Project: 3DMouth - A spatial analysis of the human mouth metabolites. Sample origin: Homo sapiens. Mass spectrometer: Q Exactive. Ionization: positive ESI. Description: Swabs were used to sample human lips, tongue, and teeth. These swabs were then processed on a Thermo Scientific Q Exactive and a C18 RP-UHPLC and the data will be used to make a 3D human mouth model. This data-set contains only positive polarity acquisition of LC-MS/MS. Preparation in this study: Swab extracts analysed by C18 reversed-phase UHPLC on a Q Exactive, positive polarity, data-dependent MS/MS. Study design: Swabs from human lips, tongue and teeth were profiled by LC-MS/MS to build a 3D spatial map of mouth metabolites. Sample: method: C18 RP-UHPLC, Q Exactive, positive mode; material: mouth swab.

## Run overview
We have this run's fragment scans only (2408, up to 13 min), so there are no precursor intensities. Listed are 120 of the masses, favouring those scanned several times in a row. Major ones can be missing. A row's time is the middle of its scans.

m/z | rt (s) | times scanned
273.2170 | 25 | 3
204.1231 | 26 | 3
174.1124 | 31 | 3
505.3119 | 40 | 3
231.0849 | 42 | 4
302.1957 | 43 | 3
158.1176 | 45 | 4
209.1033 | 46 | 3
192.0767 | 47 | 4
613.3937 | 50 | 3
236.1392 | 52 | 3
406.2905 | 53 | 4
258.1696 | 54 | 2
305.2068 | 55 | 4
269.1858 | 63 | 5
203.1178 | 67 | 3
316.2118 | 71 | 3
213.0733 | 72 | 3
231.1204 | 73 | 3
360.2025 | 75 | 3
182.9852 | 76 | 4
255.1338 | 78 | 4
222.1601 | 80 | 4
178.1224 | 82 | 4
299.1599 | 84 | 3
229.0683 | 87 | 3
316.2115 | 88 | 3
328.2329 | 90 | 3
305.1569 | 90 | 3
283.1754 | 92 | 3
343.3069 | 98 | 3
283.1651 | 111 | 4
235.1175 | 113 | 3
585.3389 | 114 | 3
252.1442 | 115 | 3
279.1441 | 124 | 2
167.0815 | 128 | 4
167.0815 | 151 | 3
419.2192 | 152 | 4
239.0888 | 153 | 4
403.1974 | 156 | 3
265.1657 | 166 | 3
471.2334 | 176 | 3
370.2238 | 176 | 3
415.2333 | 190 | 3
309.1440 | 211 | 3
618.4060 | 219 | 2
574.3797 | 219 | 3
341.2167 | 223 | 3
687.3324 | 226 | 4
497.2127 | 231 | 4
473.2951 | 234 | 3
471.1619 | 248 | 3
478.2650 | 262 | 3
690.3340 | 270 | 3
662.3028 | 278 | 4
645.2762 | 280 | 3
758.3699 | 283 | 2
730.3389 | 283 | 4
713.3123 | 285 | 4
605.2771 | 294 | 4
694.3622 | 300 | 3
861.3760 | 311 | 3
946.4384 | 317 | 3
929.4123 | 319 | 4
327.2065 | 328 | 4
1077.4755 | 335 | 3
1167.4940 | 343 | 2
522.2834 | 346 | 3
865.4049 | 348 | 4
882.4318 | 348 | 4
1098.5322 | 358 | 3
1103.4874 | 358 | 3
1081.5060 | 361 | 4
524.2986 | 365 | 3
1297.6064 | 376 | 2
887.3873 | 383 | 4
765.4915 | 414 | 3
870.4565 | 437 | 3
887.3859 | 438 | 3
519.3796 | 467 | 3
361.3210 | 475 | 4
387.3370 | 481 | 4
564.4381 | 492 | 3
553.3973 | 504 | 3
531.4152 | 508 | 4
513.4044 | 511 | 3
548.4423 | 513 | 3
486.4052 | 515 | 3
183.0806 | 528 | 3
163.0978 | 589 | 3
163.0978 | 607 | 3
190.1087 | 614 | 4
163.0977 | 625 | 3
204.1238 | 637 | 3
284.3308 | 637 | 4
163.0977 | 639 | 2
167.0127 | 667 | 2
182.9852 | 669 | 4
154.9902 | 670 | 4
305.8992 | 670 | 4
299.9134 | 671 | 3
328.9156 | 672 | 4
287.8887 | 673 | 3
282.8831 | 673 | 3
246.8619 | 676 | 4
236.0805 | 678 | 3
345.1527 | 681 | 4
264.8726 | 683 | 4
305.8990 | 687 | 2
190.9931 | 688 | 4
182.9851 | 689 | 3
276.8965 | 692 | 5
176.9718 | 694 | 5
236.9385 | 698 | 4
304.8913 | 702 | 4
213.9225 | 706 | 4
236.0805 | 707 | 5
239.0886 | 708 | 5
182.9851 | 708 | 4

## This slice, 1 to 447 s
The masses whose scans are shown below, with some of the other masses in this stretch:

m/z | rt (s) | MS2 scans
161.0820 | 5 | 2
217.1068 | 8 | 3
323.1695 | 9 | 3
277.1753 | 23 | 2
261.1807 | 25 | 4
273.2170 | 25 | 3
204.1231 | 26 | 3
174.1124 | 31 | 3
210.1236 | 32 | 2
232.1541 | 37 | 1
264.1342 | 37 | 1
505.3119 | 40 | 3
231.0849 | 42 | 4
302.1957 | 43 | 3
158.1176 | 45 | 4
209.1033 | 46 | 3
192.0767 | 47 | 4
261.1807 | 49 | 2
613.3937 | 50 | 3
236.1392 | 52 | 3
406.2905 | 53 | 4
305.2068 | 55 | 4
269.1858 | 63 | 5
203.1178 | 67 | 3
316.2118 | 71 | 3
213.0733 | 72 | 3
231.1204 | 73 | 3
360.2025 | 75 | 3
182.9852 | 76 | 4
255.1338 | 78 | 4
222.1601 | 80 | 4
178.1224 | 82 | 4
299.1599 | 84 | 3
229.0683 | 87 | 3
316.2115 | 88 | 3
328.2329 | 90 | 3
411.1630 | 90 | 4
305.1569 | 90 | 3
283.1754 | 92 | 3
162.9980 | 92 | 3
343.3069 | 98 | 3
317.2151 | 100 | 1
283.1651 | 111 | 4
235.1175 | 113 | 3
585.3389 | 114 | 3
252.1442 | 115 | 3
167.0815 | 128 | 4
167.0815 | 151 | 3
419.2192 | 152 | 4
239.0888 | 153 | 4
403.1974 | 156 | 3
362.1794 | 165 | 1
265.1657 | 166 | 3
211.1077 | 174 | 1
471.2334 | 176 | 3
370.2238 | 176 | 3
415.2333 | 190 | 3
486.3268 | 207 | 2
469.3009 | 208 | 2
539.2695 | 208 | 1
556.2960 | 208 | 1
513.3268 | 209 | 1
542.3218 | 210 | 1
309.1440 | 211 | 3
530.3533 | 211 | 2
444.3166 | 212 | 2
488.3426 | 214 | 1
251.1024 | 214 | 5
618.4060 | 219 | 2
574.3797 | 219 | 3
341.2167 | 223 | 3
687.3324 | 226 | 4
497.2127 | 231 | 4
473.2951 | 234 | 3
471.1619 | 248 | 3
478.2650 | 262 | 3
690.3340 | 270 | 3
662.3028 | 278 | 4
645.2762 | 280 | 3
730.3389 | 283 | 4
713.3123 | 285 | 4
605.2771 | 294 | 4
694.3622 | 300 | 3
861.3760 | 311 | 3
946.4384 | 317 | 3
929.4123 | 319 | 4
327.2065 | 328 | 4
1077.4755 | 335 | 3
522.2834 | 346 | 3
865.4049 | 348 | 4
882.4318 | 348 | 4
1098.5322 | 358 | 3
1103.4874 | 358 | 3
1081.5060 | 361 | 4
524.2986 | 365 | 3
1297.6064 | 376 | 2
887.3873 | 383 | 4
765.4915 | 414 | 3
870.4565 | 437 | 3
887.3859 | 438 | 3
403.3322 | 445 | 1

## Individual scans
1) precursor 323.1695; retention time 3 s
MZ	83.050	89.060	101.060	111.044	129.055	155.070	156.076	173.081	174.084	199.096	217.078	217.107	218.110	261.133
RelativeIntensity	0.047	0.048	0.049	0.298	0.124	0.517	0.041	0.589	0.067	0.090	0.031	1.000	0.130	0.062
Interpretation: Composition C14H27O8+; not identified further. (p = 0.98). Class: Fatty Acyls.
Fragment ions:
m/z 261.133 C12H21O6+ (C2H6O2 lost)
m/z 217.107 C10H17O5+ (C4H10O3 lost)
m/z 129.055 C6H9O3+ (C8H18O5 lost)
m/z 111.044 C6H7O2+
m/z 101.060 C5H9O2+
m/z 89.060 C4H9O2+
m/z 83.050 C5H7O+

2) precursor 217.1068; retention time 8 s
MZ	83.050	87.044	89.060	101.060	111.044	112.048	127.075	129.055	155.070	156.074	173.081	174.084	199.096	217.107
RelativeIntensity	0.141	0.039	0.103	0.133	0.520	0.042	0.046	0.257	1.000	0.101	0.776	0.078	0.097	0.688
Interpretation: Composition C10H17O5+; not identified further. May be an in-source fragment. (p = 0.99).
Fragment ions:
m/z 217.107 C10H17O5+ precursor
m/z 199.096 C10H15O4+ (H2O lost)
m/z 129.055 C6H9O3+ (C4H8O2 lost)
m/z 127.075 C7H11O2+ (C3H6O3 lost)
m/z 111.044 C6H7O2+ (C4H10O3 lost)
m/z 101.060 C5H9O2+ (C5H8O3 lost)
m/z 89.060 C4H9O2+ (C6H8O3 lost)
m/z 83.050 C5H7O+ (C5H10O4 lost)

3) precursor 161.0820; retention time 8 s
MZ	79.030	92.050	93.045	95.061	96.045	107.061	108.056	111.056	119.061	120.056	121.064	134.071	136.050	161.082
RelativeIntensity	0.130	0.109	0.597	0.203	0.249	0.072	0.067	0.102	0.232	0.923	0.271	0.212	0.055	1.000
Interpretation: Composition C8H9N4+; not identified further. (p = 1.00).
Fragment ions:
m/z 161.082 C8H9N4+ precursor
m/z 134.071 C7H8N3+ (HCN lost)
m/z 120.056 C6H6N3+ (C2H3N lost)
m/z 119.061 C7H7N2+ (CH2N2 lost)
m/z 108.056 C5H6N3+ (C3H3N lost)
m/z 107.061 C6H7N2+ (C2H2N2 lost)
m/z 95.061 C5H7N2+ (C3H2N2 lost)
m/z 93.045 C5H5N2+ (C3H4N2 lost)
m/z 92.050 C6H6N+ (C2H3N3 lost)
m/z 79.030 C4H3N2+ (C4H6N2 lost)

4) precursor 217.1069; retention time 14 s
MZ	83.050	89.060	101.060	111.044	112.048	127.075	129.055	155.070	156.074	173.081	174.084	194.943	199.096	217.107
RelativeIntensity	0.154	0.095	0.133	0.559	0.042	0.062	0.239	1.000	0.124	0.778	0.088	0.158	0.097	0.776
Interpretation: Composition C10H17O5+; not identified further. (p = 0.99).
Fragment ions:
m/z 217.107 C10H17O5+ precursor
m/z 199.096 C10H15O4+ (H2O lost)
m/z 129.055 C6H9O3+ (C4H8O2 lost)
m/z 127.075 C7H11O2+ (C3H6O3 lost)
m/z 111.044 C6H7O2+ (C4H10O3 lost)
m/z 101.060 C5H9O2+ (C5H8O3 lost)
m/z 89.060 C4H9O2+ (C6H8O3 lost)
m/z 83.050 C5H7O+ (C5H10O4 lost)

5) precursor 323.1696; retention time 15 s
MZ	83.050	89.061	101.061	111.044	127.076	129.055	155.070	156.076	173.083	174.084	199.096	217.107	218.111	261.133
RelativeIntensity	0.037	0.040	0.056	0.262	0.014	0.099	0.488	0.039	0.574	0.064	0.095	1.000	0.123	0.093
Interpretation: Composition C14H27O8+; not identified further. (p = 0.98). Class: Fatty Acyls.
Fragment ions:
m/z 261.133 C12H21O6+ (C2H6O2 lost)
m/z 217.107 C10H17O5+ (C4H10O3 lost)
m/z 129.055 C6H9O3+ (C8H18O5 lost)
m/z 111.044 C6H7O2+
m/z 101.061 C5H9O2+
m/z 89.061 C4H9O2+

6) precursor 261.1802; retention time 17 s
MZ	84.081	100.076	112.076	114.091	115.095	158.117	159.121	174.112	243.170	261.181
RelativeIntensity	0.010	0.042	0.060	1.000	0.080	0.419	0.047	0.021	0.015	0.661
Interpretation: C12H25N2O4+; most likely C12H24N2O4 as [M+H]+. No structure assigned. (p = 0.97).
Structure candidates for C12H24N2O4 [M+H]+, most likely first:
[O-][N+]1(CCOCCN2CCOCC2)CCOCC1 (in silico) 0.12
other 0.88
Fragment ions:
m/z 261.181 C12H25N2O4+ precursor
m/z 158.117 C8H16NO2+ (C4H9NO2 lost)
m/z 114.091 C6H12NO+ (C6H13NO3 lost)
m/z 112.076 C6H10NO+ (C6H15NO3 lost)
m/z 100.076 C5H10NO+ (C7H15NO3 lost)

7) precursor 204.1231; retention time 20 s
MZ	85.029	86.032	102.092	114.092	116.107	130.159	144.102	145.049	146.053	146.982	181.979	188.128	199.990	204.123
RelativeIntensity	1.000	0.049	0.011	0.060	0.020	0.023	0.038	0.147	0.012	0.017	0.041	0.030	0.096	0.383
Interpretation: Composition C9H18NO4+; not identified further. (p = 1.00).
Fragment ions:
m/z 204.123 C9H18NO4+ precursor
m/z 145.049 C6H9O4+ (C3H9N lost)
m/z 114.092 C6H12NO+ (C3H6O3 lost)
m/z 85.029 C4H5O2+ (C5H13NO2 lost)

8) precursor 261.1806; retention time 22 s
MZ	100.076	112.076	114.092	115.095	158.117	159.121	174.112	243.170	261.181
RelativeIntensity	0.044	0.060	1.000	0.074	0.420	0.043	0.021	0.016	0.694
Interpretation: C12H25N2O4+; most likely C12H24N2O4 as [M+H]+. No structure assigned. (p = 0.97).
Structure candidates for C12H24N2O4 [M+H]+, most likely first:
[O-][N+]1(CCOCCN2CCOCC2)CCOCC1 (in silico) 0.12
other 0.88
Fragment ions:
m/z 261.181 C12H25N2O4+ precursor
m/z 158.117 C8H16NO2+ (C4H9NO2 lost)
m/z 114.092 C6H12NO+ (C6H13NO3 lost)
m/z 112.076 C6H10NO+ (C6H15NO3 lost)
m/z 100.076 C5H10NO+ (C7H15NO3 lost)

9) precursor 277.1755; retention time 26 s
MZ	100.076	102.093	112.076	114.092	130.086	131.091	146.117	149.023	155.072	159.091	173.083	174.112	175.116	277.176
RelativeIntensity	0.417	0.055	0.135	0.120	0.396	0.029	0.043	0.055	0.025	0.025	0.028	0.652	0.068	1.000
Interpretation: C12H25N2O5+; most likely C12H24N2O5 as [M+H]+. No structure assigned. (p = 0.92). Class: Oxazinanes.
Structure candidates for C12H24N2O5 [M+H]+, most likely first:
[O-][N+]1(CCOCC[N+]2([O-])CCOCC2)CCOCC1 (in silico) 0.15
4-[2-(2-morpholin-4-yloxyethoxy)ethoxy]morpholine, C(CON1CCOCC1)OCCON1CCOCC1 0.04
other 0.81
Fragment ions:
m/z 277.176 C12H25N2O5+ precursor
m/z 174.112 C8H16NO3+ (C4H9NO2 lost)
m/z 149.023 C8H5O3+
m/z 146.117 C7H16NO2+ (C5H9NO3 lost)
m/z 130.086 C6H12NO2+ (C6H13NO3 lost)
m/z 114.092 C6H12NO+ (C6H13NO4 lost)
m/z 112.076 C6H10NO+ (C6H15NO4 lost)
m/z 102.093 C5H12NO+ (C7H13NO4 lost)
m/z 100.076 C5H10NO+ (C7H15NO4 lost)

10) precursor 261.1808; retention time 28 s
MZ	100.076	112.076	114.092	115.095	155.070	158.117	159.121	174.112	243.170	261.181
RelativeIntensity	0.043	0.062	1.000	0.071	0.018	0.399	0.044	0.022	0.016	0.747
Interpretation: C12H25N2O4+; most likely C12H24N2O4 as [M+H]+. No structure assigned. (p = 0.97).
Structure candidates for C12H24N2O4 [M+H]+, most likely first:
[O-][N+]1(CCOCCN2CCOCC2)CCOCC1 (in silico) 0.12
other 0.88
Fragment ions:
m/z 261.181 C12H25N2O4+ precursor
m/z 158.117 C8H16NO2+ (C4H9NO2 lost)
m/z 114.092 C6H12NO+ (C6H13NO3 lost)
m/z 112.076 C6H10NO+ (C6H15NO3 lost)
m/z 100.076 C5H10NO+ (C7H15NO3 lost)

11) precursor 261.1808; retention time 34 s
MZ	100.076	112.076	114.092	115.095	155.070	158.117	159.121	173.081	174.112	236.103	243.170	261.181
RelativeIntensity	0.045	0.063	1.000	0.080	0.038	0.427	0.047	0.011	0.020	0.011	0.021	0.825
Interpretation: C12H25N2O4+; most likely C12H24N2O4 as [M+H]+. No structure assigned. (p = 0.97).
Structure candidates for C12H24N2O4 [M+H]+, most likely first:
[O-][N+]1(CCOCCN2CCOCC2)CCOCC1 (in silico) 0.12
other 0.88
Fragment ions:
m/z 261.181 C12H25N2O4+ precursor
m/z 158.117 C8H16NO2+ (C4H9NO2 lost)
m/z 114.092 C6H12NO+ (C6H13NO3 lost)
m/z 112.076 C6H10NO+ (C6H15NO3 lost)
m/z 100.076 C5H10NO+ (C7H15NO3 lost)

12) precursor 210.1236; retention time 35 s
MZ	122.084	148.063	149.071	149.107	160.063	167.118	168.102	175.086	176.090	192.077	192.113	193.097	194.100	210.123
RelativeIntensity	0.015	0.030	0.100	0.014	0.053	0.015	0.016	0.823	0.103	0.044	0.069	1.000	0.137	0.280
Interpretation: C10H16N3O2+; most likely C10H15N3O2 as [M+H]+. No structure assigned. (p = 0.99). Class: Benzene and substituted derivatives.
Fragment ions:
m/z 210.123 C10H16N3O2+ precursor
m/z 193.097 C10H13N2O2+ (NH3 lost)
m/z 192.113 C10H14N3O+ (H2O lost)
m/z 175.086 C10H11N2O+ (H2O + NH3 lost)
m/z 149.071 C8H9N2O+ (C2H7NO lost)

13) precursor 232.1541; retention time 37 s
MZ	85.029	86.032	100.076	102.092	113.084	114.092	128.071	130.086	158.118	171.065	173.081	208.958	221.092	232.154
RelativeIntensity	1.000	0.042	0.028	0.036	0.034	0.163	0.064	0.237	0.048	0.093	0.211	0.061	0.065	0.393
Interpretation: [M+H]+ of CAR 4:0, C11H21NO4 (rule-based lipid annotation). Branching and the place of the chain on the backbone are not determined.
Fragment ions:
m/z 232.154 C11H22NO4+ precursor
m/z 158.118 C8H16NO2+ (C3H6O2 lost)
m/z 130.086 C6H12NO2+ (C5H10O2 lost)
m/z 128.071 C6H10NO2+ (C5H12O2 lost)
m/z 114.092 C6H12NO+ (C5H10O3 lost)
m/z 85.029 C4H5O2+ (C7H17NO2 lost)

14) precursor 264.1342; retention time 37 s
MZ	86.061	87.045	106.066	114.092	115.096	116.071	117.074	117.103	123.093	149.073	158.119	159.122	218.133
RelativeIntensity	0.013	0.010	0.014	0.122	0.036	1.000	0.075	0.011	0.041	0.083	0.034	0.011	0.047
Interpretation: Tentative composition C13H18N3O3+. (p = 0.62). Class: Carboxylic acids and derivatives.
Fragment ions:
m/z 149.073 C8H9N2O+ (C5H9NO2 lost)
m/z 123.093 C7H11N2+ (C6H7NO3 lost)
m/z 116.071 C5H10NO2+ (C8H8N2O lost)
m/z 114.092 C6H12NO+ (C7H6N2O2 lost)

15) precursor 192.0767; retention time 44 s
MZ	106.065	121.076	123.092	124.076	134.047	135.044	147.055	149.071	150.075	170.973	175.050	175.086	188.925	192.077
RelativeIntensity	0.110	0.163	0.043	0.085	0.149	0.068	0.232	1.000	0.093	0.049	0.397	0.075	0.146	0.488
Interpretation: Composition C9H10N3O2+; not identified further. (p = 1.00).
Fragment ions:
m/z 192.077 C9H10N3O2+ precursor
m/z 175.050 C9H7N2O2+ (NH3 lost)
m/z 149.071 C8H9N2O+ (HNCO lost)
m/z 147.055 C8H7N2O+ (CH3NO lost)
m/z 135.044 C8H7O2+ (CH3N3 lost)
m/z 124.076 C7H10NO+ (C2N2O lost)
m/z 121.076 C7H9N2+ (C2HNO2 lost)
m/z 106.065 C7H8N+ (C2H2N2O2 lost)

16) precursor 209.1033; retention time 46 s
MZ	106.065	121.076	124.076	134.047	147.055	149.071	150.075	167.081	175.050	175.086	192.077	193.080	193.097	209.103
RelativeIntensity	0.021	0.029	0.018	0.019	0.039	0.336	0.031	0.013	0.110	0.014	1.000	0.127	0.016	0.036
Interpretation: Composition C9H13N4O2+; not identified further. (p = 1.00).
Structure candidates, most likely first:
[3-(carbamoylamino)-4-methylphenyl]urea, Cc1ccc(NC(N)=O)cc1NC(N)=O as [M+H]+ 0.19
[3-(carbamoylamino)-2-methylphenyl]urea, Cc1c(NC(N)=O)cccc1NC(N)=O as [M+H]+ 0.06
(3-isocyanato-4-methylphenyl)urea, Cc1ccc(NC(N)=O)cc1N=C=O as [M+NH4]+ 0.05
other 0.70
Fragment ions:
m/z 209.103 C9H13N4O2+ precursor
m/z 192.077 C9H10N3O2+ (NH3 lost)
m/z 149.071 C8H9N2O+ (CH4N2O lost)

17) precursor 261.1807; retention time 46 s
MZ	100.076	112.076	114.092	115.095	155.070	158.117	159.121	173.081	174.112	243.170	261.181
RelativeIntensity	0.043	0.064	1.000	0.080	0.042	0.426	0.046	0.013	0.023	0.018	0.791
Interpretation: C12H25N2O4+; most likely C12H24N2O4 as [M+H]+. No structure assigned. (p = 0.97).
Structure candidates for C12H24N2O4 [M+H]+, most likely first:
[O-][N+]1(CCOCCN2CCOCC2)CCOCC1 (in silico) 0.12
other 0.88
Fragment ions:
m/z 261.181 C12H25N2O4+ precursor
m/z 158.117 C8H16NO2+ (C4H9NO2 lost)
m/z 114.092 C6H12NO+ (C6H13NO3 lost)
m/z 112.076 C6H10NO+ (C6H15NO3 lost)
m/z 100.076 C5H10NO+ (C7H15NO3 lost)

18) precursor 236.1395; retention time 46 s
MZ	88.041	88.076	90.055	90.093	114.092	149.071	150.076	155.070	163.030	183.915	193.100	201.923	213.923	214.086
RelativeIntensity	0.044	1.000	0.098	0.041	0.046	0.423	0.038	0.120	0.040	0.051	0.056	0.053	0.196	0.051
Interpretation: C12H18N3O2+; most likely C12H17N3O2 as [M+H]+. No structure assigned. (p = 0.94).
Structure candidates for C12H17N3O2 [M+H]+, most likely first:
N-(3-amino-4-methylphenyl)morpholine-4-carboxamide, Cc1ccc(NC(=O)N2CCOCC2)cc1N 0.23
N-(5-amino-2-methylphenyl)morpholine-4-carboxamide, Cc1ccc(N)cc1NC(=O)N1CCOCC1 0.05
other 0.72
Fragment ions:
m/z 149.071 C8H9N2O+ (C4H9NO lost)
m/z 114.092 C6H12NO+ (C6H6N2O lost)
m/z 90.093 C4H12NO+ (C8H6N2O lost)
m/z 90.055 C3H8NO2+ (C9H10N2 lost)
m/z 88.076 C4H10NO+ (C8H8N2O lost)
m/z 88.041 C3H6NO2+ (C9H12N2 lost)

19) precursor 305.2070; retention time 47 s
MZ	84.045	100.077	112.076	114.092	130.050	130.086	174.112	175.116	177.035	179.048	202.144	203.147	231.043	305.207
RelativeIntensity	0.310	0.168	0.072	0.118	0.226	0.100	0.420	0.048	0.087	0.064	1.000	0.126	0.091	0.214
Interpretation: Formula C14H28N2O5 ([M+H]+), rings plus double bonds: 2. No structure assigned.
Fragment ions:
m/z 305.207 C14H29N2O5+ precursor
m/z 202.144 C10H20NO3+ (C4H9NO2 lost)
m/z 174.112 C8H16NO3+ (C6H13NO2 lost)
m/z 130.086 C6H12NO2+ (C8H17NO3 lost)
m/z 130.050 C5H8NO3+ (C9H21NO2 lost)
m/z 114.092 C6H12NO+ (C8H17NO4 lost)
m/z 112.076 C6H10NO+ (C8H19NO4 lost)
m/z 100.077 C5H10NO+
m/z 84.045 C4H6NO+

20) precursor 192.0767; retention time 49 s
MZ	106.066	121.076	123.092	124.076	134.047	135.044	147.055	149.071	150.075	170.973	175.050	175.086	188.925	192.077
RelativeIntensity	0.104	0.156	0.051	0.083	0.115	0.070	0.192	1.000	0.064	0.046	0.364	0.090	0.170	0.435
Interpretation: Composition C9H10N3O2+; not identified further. (p = 1.00).
Fragment ions:
m/z 192.077 C9H10N3O2+ precursor
m/z 175.050 C9H7N2O2+ (NH3 lost)
m/z 149.071 C8H9N2O+ (HNCO lost)
m/z 147.055 C8H7N2O+ (CH3NO lost)
m/z 135.044 C8H7O2+ (CH3N3 lost)
m/z 124.076 C7H10NO+ (C2N2O lost)
m/z 121.076 C7H9N2+ (C2HNO2 lost)
m/z 106.066 C7H8N+ (C2H2N2O2 lost)

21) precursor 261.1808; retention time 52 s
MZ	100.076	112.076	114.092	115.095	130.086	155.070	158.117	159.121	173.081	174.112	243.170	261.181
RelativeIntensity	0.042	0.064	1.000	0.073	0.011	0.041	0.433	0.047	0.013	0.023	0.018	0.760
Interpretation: C12H25N2O4+; most likely C12H24N2O4 as [M+H]+. No structure assigned. (p = 0.97).
Structure candidates for C12H24N2O4 [M+H]+, most likely first:
[O-][N+]1(CCOCCN2CCOCC2)CCOCC1 (in silico) 0.12
other 0.88
Fragment ions:
m/z 261.181 C12H25N2O4+ precursor
m/z 158.117 C8H16NO2+ (C4H9NO2 lost)
m/z 114.092 C6H12NO+ (C6H13NO3 lost)
m/z 112.076 C6H10NO+ (C6H15NO3 lost)
m/z 100.076 C5H10NO+ (C7H15NO3 lost)

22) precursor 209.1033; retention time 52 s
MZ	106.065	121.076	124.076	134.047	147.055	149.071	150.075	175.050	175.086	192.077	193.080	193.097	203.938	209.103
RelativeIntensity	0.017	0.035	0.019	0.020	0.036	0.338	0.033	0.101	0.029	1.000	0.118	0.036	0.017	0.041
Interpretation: Composition C9H13N4O2+; not identified further. (p = 1.00).
Structure candidates, most likely first:
[3-(carbamoylamino)-4-methylphenyl]urea, Cc1ccc(NC(N)=O)cc1NC(N)=O as [M+H]+ 0.19
[3-(carbamoylamino)-2-methylphenyl]urea, Cc1c(NC(N)=O)cccc1NC(N)=O as [M+H]+ 0.06
(3-isocyanato-4-methylphenyl)urea, Cc1ccc(NC(N)=O)cc1N=C=O as [M+NH4]+ 0.05
other 0.70
Fragment ions:
m/z 209.103 C9H13N4O2+ precursor
m/z 192.077 C9H10N3O2+ (NH3 lost)
m/z 149.071 C8H9N2O+ (CH4N2O lost)

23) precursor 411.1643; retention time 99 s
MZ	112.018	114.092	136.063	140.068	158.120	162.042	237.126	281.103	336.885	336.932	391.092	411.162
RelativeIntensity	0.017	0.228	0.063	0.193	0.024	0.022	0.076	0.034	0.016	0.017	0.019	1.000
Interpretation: C16H23N6O7+; most likely C16H22N6O7 as [M+H]+. No structure assigned. A better scan would help confirm this. (p = 0.73).
Fragment ions:
m/z 411.162 C16H23N6O7+ precursor
m/z 162.042 C6H4N5O+
m/z 158.120 C8H16NO2+
m/z 114.092 C6H12NO+

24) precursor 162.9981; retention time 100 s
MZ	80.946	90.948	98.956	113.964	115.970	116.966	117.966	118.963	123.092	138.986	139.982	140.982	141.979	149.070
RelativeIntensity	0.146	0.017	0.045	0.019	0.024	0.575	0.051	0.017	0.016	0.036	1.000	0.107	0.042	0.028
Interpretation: Reads as inorganic or metal-containing ion. (p = 0.80)

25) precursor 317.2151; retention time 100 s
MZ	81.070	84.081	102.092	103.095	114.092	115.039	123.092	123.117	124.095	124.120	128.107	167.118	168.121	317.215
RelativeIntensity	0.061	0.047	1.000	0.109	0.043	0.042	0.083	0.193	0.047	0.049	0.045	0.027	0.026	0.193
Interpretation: C16H30NO5+; most likely C16H29NO5 as [M+H]+. No structure assigned. What was isolated is the M+1 isotope of that ion. (p = 0.81)

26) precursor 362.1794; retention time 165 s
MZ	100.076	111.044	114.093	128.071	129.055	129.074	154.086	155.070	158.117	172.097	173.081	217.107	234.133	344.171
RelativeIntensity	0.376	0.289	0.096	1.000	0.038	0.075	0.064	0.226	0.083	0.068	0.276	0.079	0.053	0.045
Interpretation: C16H28NO8+; most likely C16H27NO8 as [M+H]+. No structure assigned. (p = 0.98). Class: Carboxylic acids and derivatives.
Fragment ions:
m/z 344.171 C16H26NO7+ (H2O lost)
m/z 234.133 C10H20NO5+ (C6H8O3 lost)
m/z 217.107 C10H17O5+ (C6H11NO3 lost)
m/z 172.097 C8H14NO3+ (C8H14O5 lost)
m/z 158.117 C8H16NO2+
m/z 154.086 C8H12NO2+
m/z 128.071 C6H10NO2+
m/z 114.093 C6H12NO+
m/z 111.044 C6H7O2+
m/z 100.076 C5H10NO+

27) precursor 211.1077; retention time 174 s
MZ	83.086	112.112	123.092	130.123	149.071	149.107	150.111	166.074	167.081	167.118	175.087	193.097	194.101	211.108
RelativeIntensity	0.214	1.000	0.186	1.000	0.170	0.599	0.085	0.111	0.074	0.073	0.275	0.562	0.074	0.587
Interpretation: C10H15N2O3+; most likely C10H14N2O3 as [M+H]+. No structure assigned. (p = 0.97).
Fragment ions:
m/z 211.108 C10H15N2O3+ precursor
m/z 193.097 C10H13N2O2+ (H2O lost)
m/z 175.087 C10H11N2O+ (2 H2O lost)
m/z 167.118 C9H15N2O+ (CO2 lost)
m/z 167.081 C8H11N2O2+ (C2H4O lost)
m/z 149.107 C9H13N2+ (CH2O3 lost)
m/z 149.071 C8H9N2O+ (C2H6O2 lost)
m/z 123.092 C7H11N2+ (C3H4O3 lost)
m/z 112.112 C7H14N+ (C3HNO3 lost)
m/z 83.086 C6H11+ (C4H4N2O3 lost)

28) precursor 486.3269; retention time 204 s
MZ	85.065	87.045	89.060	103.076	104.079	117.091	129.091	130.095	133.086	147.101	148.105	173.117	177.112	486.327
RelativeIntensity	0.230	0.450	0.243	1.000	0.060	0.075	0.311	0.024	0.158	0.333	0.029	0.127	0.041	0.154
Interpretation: [M+NH4]+ of C22H44O10; best candidate, uncertain: C=CCOCCOCCOCCOCCOCCOCCOCCOCCOCCOC. (p = 0.61). Class: Organooxygen compounds.
Structure candidates for C22H44O10 [M+NH4]+, most likely first:
C=CCOCCOCCOCCOCCOCCOCCOCCOCCOCCOC 0.61
other 0.39
Fragment ions:
m/z 486.327 C22H48NO10+ precursor
m/z 177.112 C8H17O4+
m/z 173.117 C9H17O3+
m/z 147.101 C7H15O3+
m/z 133.086 C6H13O3+
m/z 129.091 C7H13O2+
m/z 117.091 C6H13O2+
m/z 103.076 C5H11O2+
m/z 89.060 C4H9O2+
m/z 87.045 C4H7O2+
m/z 85.065 C5H9O+

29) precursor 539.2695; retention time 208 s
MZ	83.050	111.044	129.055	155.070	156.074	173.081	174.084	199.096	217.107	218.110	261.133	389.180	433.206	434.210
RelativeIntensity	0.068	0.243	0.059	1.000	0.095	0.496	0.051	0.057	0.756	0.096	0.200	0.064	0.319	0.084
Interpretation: C24H43O13+; most likely C24H42O13 as [M+H]+. No structure assigned. (p = 0.99). Class: Carboxylic acids and derivatives.
Structure candidates for C24H42O13 [M+H]+, most likely first:
O=C(CCCCC(=O)OCCOCCOC(=O)CCCCC(=O)OCCOCCO)OCCOCCO (in silico) 0.13
other 0.87
Fragment ions:
m/z 433.206 C20H33O10+ (C4H10O3 lost)
m/z 389.180 C18H29O9+ (C6H14O4 lost)
m/z 261.133 C12H21O6+
m/z 217.107 C10H17O5+
m/z 199.096 C10H15O4+
m/z 129.055 C6H9O3+
m/z 111.044 C6H7O2+
m/z 83.050 C5H7O+

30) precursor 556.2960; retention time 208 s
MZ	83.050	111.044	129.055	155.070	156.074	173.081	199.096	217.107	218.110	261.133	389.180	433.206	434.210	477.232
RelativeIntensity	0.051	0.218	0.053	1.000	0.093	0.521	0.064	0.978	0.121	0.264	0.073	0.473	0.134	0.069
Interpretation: Comes out with scan 29, and together they fit one molecule, C24H42O13, as [M+H]+ there and [M+NH4]+ here. That would make the ion C24H46NO13+.
Structure candidates for C24H42O13 [M+NH4]+, most likely first:
O=C(CCCCC(=O)OCCOCCOC(=O)CCCCC(=O)OCCOCCO)OCCOCCO (in silico) 0.18
other 0.82
Fragment ions:
m/z 477.232 C22H37O11+
m/z 261.133 C12H21O6+
m/z 217.107 C10H17O5+
m/z 199.096 C10H15O4+
m/z 129.055 C6H9O3+
m/z 111.044 C6H7O2+
m/z 83.050 C5H7O+

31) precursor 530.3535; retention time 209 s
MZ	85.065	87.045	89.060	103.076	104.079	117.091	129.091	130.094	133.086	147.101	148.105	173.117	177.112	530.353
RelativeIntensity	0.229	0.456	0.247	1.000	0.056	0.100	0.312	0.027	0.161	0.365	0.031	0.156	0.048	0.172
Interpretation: [M+NH4]+ of C24H48O11; best candidate, uncertain: C=CCOCCOCCOCCOCCOCCOCCOCCOCCOCCOCCOC. (p = 0.53). Class: Organooxygen compounds.
Structure candidates for C24H48O11 [M+NH4]+, most likely first:
C=CCOCCOCCOCCOCCOCCOCCOCCOCCOCCOCCOC 0.53
C=COCCCOCCOCCOCCOCCOCCOCCOCCOCCOCCOC 0.03
other 0.44
Fragment ions:
m/z 530.353 C24H52NO11+ precursor
m/z 177.112 C8H17O4+
m/z 173.117 C9H17O3+
m/z 147.101 C7H15O3+
m/z 133.086 C6H13O3+
m/z 129.091 C7H13O2+
m/z 117.091 C6H13O2+
m/z 103.076 C5H11O2+
m/z 89.060 C4H9O2+
m/z 87.045 C4H7O2+
m/z 85.065 C5H9O+

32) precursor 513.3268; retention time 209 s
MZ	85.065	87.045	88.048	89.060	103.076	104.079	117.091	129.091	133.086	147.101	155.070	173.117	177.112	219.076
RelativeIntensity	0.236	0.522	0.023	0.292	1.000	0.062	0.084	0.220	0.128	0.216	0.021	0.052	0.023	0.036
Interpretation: Elutes with scan 31, and together they fit one molecule, C24H48O11, as [M+NH4]+ there and [M+H]+ here. That would make the ion C24H49O11+.
Fragment ions:
m/z 173.117 C9H17O3+
m/z 147.101 C7H15O3+
m/z 133.086 C6H13O3+
m/z 129.091 C7H13O2+
m/z 117.091 C6H13O2+
m/z 103.076 C5H11O2+
m/z 89.060 C4H9O2+
m/z 87.045 C4H7O2+
m/z 85.065 C5H9O+

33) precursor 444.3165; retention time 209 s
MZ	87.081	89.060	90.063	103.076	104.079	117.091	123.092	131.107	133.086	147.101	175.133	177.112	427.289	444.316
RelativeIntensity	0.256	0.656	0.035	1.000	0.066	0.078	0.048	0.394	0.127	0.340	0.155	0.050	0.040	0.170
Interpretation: C20H46NO9+; most likely C20H42O9 as [M+NH4]+. No structure assigned. (p = 1.00). Class: Organooxygen compounds.
Structure candidates for C20H42O9 [M+NH4]+, most likely first:
CCCOCCOCCOCCOCCOCCOCCOCCOCCOC 0.35
COCCOCCOCCOCCOCCOCCOCCOCCOC(C)C 0.08
other 0.57
Fragment ions:
m/z 444.316 C20H46NO9+ precursor
m/z 427.289 C20H43O9+ (NH3 lost)
m/z 177.112 C8H17O4+
m/z 175.133 C9H19O3+
m/z 147.101 C7H15O3+
m/z 133.086 C6H13O3+
m/z 131.107 C7H15O2+
m/z 117.091 C6H13O2+
m/z 103.076 C5H11O2+
m/z 89.060 C4H9O2+
m/z 87.081 C5H11O+

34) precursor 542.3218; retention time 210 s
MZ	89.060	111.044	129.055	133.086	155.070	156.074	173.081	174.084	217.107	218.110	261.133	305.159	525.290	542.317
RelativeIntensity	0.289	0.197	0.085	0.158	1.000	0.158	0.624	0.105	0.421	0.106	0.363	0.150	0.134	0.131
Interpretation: C24H48NO12+; most likely C24H44O12 as [M+NH4]+. No structure assigned. (p = 0.93). Class: Carboxylic acids and derivatives.
Fragment ions:
m/z 542.317 C24H48NO12+ precursor
m/z 525.290 C24H45O12+ (NH3 lost)
m/z 305.159 C14H25O7+
m/z 261.133 C12H21O6+
m/z 217.107 C10H17O5+
m/z 133.086 C6H13O3+
m/z 129.055 C6H9O3+
m/z 111.044 C6H7O2+
m/z 89.060 C4H9O2+

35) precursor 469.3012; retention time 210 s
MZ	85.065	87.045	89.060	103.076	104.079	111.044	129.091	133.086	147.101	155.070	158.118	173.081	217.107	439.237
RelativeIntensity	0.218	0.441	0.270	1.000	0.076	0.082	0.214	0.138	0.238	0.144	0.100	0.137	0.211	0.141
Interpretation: Elutes with scan 28, and the two masses fit one molecule, C22H44O10, as [M+NH4]+ there and [M+H]+ here. That would make the ion C22H45O10+.
Fragment ions:
m/z 217.107 C10H17O5+
m/z 147.101 C7H15O3+
m/z 133.086 C6H13O3+
m/z 129.091 C7H13O2+
m/z 111.044 C6H7O2+
m/z 103.076 C5H11O2+
m/z 89.060 C4H9O2+
m/z 87.045 C4H7O2+
m/z 85.065 C5H9O+

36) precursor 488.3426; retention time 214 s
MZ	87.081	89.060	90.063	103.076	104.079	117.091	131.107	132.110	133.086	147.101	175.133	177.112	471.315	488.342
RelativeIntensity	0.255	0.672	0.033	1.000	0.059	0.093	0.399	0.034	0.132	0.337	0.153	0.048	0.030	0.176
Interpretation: C22H50NO10+; most likely C22H46O10 as [M+NH4]+. No structure assigned. (p = 1.00). Class: Organooxygen compounds.
Structure candidates for C22H46O10 [M+NH4]+, most likely first:
CCCOCCOCCOCCOCCOCCOCCOCCOCCOCCOC 0.49
COCCOCCOCCOCCOCCOCCOCCOCCOCCOC(C)C 0.14
other 0.37
Fragment ions:
m/z 488.342 C22H50NO10+ precursor
m/z 177.112 C8H17O4+
m/z 175.133 C9H19O3+
m/z 147.101 C7H15O3+
m/z 133.086 C6H13O3+
m/z 131.107 C7H15O2+
m/z 117.091 C6H13O2+
m/z 103.076 C5H11O2+
m/z 89.060 C4H9O2+
m/z 87.081 C5H11O+

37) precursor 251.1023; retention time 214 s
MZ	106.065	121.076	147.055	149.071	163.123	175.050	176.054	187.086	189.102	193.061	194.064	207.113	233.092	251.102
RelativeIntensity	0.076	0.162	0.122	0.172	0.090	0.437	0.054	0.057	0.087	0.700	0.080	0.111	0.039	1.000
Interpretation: Composition C12H15N2O4+; not identified further. (p = 1.00).
Fragment ions:
m/z 251.102 C12H15N2O4+ precursor
m/z 233.092 C12H13N2O3+ (H2O lost)
m/z 207.113 C11H15N2O2+ (CO2 lost)
m/z 193.061 C9H9N2O3+ (C3H6O lost)
m/z 189.102 C11H13N2O+ (CH2O3 lost)
m/z 187.086 C11H11N2O+ (CH2O2 + H2O lost)
m/z 175.050 C9H7N2O2+ (C3H8O2 lost)
m/z 163.123 C10H15N2+ (C2O4 lost)
m/z 149.071 C8H9N2O+ (C4H6O3 lost)
m/z 147.055 C8H7N2O+ (C4H8O3 lost)
m/z 121.076 C7H9N2+ (C5H6O4 lost)
m/z 106.065 C7H8N+ (C5H7NO4 lost)

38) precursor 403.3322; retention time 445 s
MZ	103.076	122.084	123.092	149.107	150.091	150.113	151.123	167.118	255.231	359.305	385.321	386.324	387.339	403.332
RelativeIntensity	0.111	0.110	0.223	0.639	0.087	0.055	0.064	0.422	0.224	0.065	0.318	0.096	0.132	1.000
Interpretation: Tentative composition C25H43N2O2+. (p = 0.52).
Fragment ions:
m/z 403.332 C25H43N2O2+ precursor
m/z 385.321 C25H41N2O+ (H2O lost)
m/z 359.305 C23H39N2O+ (C2H4O lost)
m/z 255.231 C16H31O2+ (C9H12N2 lost)
m/z 167.118 C9H15N2O+
m/z 151.123 C9H15N2+
m/z 150.091 C9H12NO+
m/z 149.107 C9H13N2+
m/z 123.092 C7H11N2+
m/z 103.076 C5H11O2+

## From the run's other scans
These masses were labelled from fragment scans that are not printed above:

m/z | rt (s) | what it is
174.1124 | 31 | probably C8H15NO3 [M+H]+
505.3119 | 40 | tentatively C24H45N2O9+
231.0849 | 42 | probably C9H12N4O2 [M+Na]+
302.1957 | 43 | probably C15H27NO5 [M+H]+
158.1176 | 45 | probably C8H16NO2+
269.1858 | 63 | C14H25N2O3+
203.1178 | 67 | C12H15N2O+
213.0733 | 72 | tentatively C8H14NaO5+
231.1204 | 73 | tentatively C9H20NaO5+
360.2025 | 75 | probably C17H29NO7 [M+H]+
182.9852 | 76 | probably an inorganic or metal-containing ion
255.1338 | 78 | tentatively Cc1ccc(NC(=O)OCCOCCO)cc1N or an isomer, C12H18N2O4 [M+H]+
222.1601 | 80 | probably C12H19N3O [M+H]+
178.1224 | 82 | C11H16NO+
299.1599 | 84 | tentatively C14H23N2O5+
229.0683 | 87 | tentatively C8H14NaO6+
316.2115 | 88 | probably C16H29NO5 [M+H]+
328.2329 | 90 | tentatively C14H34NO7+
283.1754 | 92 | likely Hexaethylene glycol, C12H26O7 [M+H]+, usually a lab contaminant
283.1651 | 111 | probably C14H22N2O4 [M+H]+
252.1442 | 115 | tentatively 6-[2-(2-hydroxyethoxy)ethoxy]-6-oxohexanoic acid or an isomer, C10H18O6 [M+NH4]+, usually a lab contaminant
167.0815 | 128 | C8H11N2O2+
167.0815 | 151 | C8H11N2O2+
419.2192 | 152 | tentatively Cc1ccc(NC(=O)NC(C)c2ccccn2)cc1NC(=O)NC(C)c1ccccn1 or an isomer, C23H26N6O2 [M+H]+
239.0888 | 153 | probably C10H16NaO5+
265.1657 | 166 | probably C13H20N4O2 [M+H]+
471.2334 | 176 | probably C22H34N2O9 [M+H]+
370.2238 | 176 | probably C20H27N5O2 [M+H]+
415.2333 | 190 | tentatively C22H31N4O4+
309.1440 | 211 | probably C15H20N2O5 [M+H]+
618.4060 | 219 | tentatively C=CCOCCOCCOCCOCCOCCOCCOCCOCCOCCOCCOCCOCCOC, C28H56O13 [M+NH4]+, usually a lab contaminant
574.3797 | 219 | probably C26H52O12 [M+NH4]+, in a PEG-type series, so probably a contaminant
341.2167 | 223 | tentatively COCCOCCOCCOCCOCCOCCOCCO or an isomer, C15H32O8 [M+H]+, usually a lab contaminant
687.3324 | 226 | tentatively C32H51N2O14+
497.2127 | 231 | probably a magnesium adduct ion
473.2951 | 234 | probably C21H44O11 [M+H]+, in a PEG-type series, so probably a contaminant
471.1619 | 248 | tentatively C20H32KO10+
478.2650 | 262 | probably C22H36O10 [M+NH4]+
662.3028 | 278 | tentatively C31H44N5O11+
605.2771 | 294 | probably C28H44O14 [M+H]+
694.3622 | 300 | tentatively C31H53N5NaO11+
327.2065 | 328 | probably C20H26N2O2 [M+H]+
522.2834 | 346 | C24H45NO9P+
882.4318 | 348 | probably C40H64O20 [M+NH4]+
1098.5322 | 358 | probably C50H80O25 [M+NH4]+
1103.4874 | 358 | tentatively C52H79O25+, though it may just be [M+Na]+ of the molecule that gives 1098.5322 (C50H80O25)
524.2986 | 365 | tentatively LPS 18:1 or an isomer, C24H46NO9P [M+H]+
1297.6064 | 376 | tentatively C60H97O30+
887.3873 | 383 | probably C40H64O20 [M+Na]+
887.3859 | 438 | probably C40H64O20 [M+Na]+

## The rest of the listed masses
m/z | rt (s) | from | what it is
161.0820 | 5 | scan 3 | C8H9N4+
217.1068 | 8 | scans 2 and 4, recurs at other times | C10H17O5+ (perhaps background, or a peak's tail)
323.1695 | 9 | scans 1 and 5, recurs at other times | C14H27O8+ (perhaps background, or a peak's tail)
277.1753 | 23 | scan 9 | probably C12H24N2O5 [M+H]+
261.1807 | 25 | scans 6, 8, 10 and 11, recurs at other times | probably C12H24N2O4 [M+H]+ (perhaps background, or a peak's tail)
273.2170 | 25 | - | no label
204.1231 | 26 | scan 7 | C9H18NO4+
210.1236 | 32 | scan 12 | probably C10H15N3O2 [M+H]+
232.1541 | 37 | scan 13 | CAR 4:0, C11H21NO4 [M+H]+
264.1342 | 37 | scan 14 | tentatively C13H18N3O3+
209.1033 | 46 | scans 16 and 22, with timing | probably [M+H]+ of the molecule that gives 231.0849 (C9H12N4O2)
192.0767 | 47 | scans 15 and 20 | C9H10N3O2+
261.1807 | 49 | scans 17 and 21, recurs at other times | probably C12H24N2O4 [M+H]+ (perhaps background, or a peak's tail)
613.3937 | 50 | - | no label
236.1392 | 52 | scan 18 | probably C12H17N3O2 [M+H]+
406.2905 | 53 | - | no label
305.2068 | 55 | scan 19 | probably C14H28N2O5 [M+H]+
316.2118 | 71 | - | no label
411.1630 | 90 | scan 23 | probably C16H22N6O7 [M+H]+
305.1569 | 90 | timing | probably [M+Na]+ of the molecule that gives 283.1754 (likely Hexaethylene glycol), usually a lab contaminant
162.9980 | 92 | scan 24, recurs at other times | probably an inorganic or metal-containing ion (perhaps background, or a peak's tail)
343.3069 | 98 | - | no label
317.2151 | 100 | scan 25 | perhaps an isotope peak of C16H30NO5+
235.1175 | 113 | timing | probably [M+H]+ of the molecule that gives 252.1442 (C10H18O6), usually a lab contaminant
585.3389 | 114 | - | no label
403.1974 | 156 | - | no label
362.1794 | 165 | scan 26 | probably C16H27NO8 [M+H]+
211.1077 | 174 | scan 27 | probably C10H14N2O3 [M+H]+
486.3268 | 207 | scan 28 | tentatively C=CCOCCOCCOCCOCCOCCOCCOCCOCCOCCOC, C22H44O10 [M+NH4]+, usually a lab contaminant
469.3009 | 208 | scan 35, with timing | probably [M+H]+ of the molecule that gives 486.3268 (tentatively C=CCOCCOCCOCCOCCOCCOCCOCCOCCOCCOC), usually a lab contaminant
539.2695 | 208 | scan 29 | probably C24H42O13 [M+H]+, in a PEG-type series, so probably a contaminant
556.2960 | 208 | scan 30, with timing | probably [M+NH4]+ of the molecule that gives 539.2695 (C24H42O13), in a PEG-type series, so probably a contaminant
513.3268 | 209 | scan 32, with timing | probably [M+H]+ of the molecule that gives 530.3533 (tentatively C=CCOCCOCCOCCOCCOCCOCCOCCOCCOCCOCCOC), usually a lab contaminant
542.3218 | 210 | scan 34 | probably C24H44O12 [M+NH4]+
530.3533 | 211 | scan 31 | tentatively C=CCOCCOCCOCCOCCOCCOCCOCCOCCOCCOCCOC, C24H48O11 [M+NH4]+, usually a lab contaminant
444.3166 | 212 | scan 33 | probably C20H42O9 [M+NH4]+, in a PEG-type series, so probably a contaminant
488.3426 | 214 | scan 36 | probably C22H46O10 [M+NH4]+, in a PEG-type series, so probably a contaminant
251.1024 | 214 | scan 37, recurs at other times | C12H15N2O4+ (perhaps background, or a peak's tail)
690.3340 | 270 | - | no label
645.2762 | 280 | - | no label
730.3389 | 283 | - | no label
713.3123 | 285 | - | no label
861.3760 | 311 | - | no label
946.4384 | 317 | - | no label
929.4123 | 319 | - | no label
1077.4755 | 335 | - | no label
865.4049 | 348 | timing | probably [M+H]+ of the molecule that gives 882.4318 (C40H64O20)
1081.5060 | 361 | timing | probably [M+H]+ of the molecule that gives 1098.5322 (C50H80O25)
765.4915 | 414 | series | likely a PEG-type polymer or detergent, in a series with steps of C2H4O
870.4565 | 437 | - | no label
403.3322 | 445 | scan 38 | tentatively C25H43N2O2+

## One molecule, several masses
- At 42 s, 2 masses probably come from one molecule, C9H12N4O2: 231.0849 [M+Na]+ and 209.1033 [M+H]+.
- At 92 s, 2 masses probably come from one molecule, likely Hexaethylene glycol (C12H26O7), usually a lab contaminant: 283.1754 [M+H]+ and 305.1569 [M+Na]+.
- At 115 s, 2 masses probably come from one molecule, tentatively 6-[2-(2-hydroxyethoxy)ethoxy]-6-oxohexanoic acid or an isomer (C10H18O6), usually a lab contaminant: 252.1442 [M+NH4]+ and 235.1175 [M+H]+.
- At 207 s, 2 masses probably come from one molecule, tentatively C=CCOCCOCCOCCOCCOCCOCCOCCOCCOCCOC (C22H44O10), usually a lab contaminant: 486.3268 [M+NH4]+ and 469.3009 [M+H]+.
- At 208 s, 2 masses probably come from one molecule, C24H42O13, in a PEG-type series, so probably a contaminant: 539.2695 [M+H]+ and 556.2960 [M+NH4]+.
- At 211 s, 2 masses probably come from one molecule, tentatively C=CCOCCOCCOCCOCCOCCOCCOCCOCCOCCOCCOC (C24H48O11), usually a lab contaminant: 530.3533 [M+NH4]+ and 513.3268 [M+H]+.
- At 348 s, 2 masses probably come from one molecule, C40H64O20: 882.4318 [M+NH4]+ and 865.4049 [M+H]+.
- At 358 s, 2 masses probably come from one molecule, C50H80O25: 1098.5322 [M+NH4]+ and 1081.5060 [M+H]+.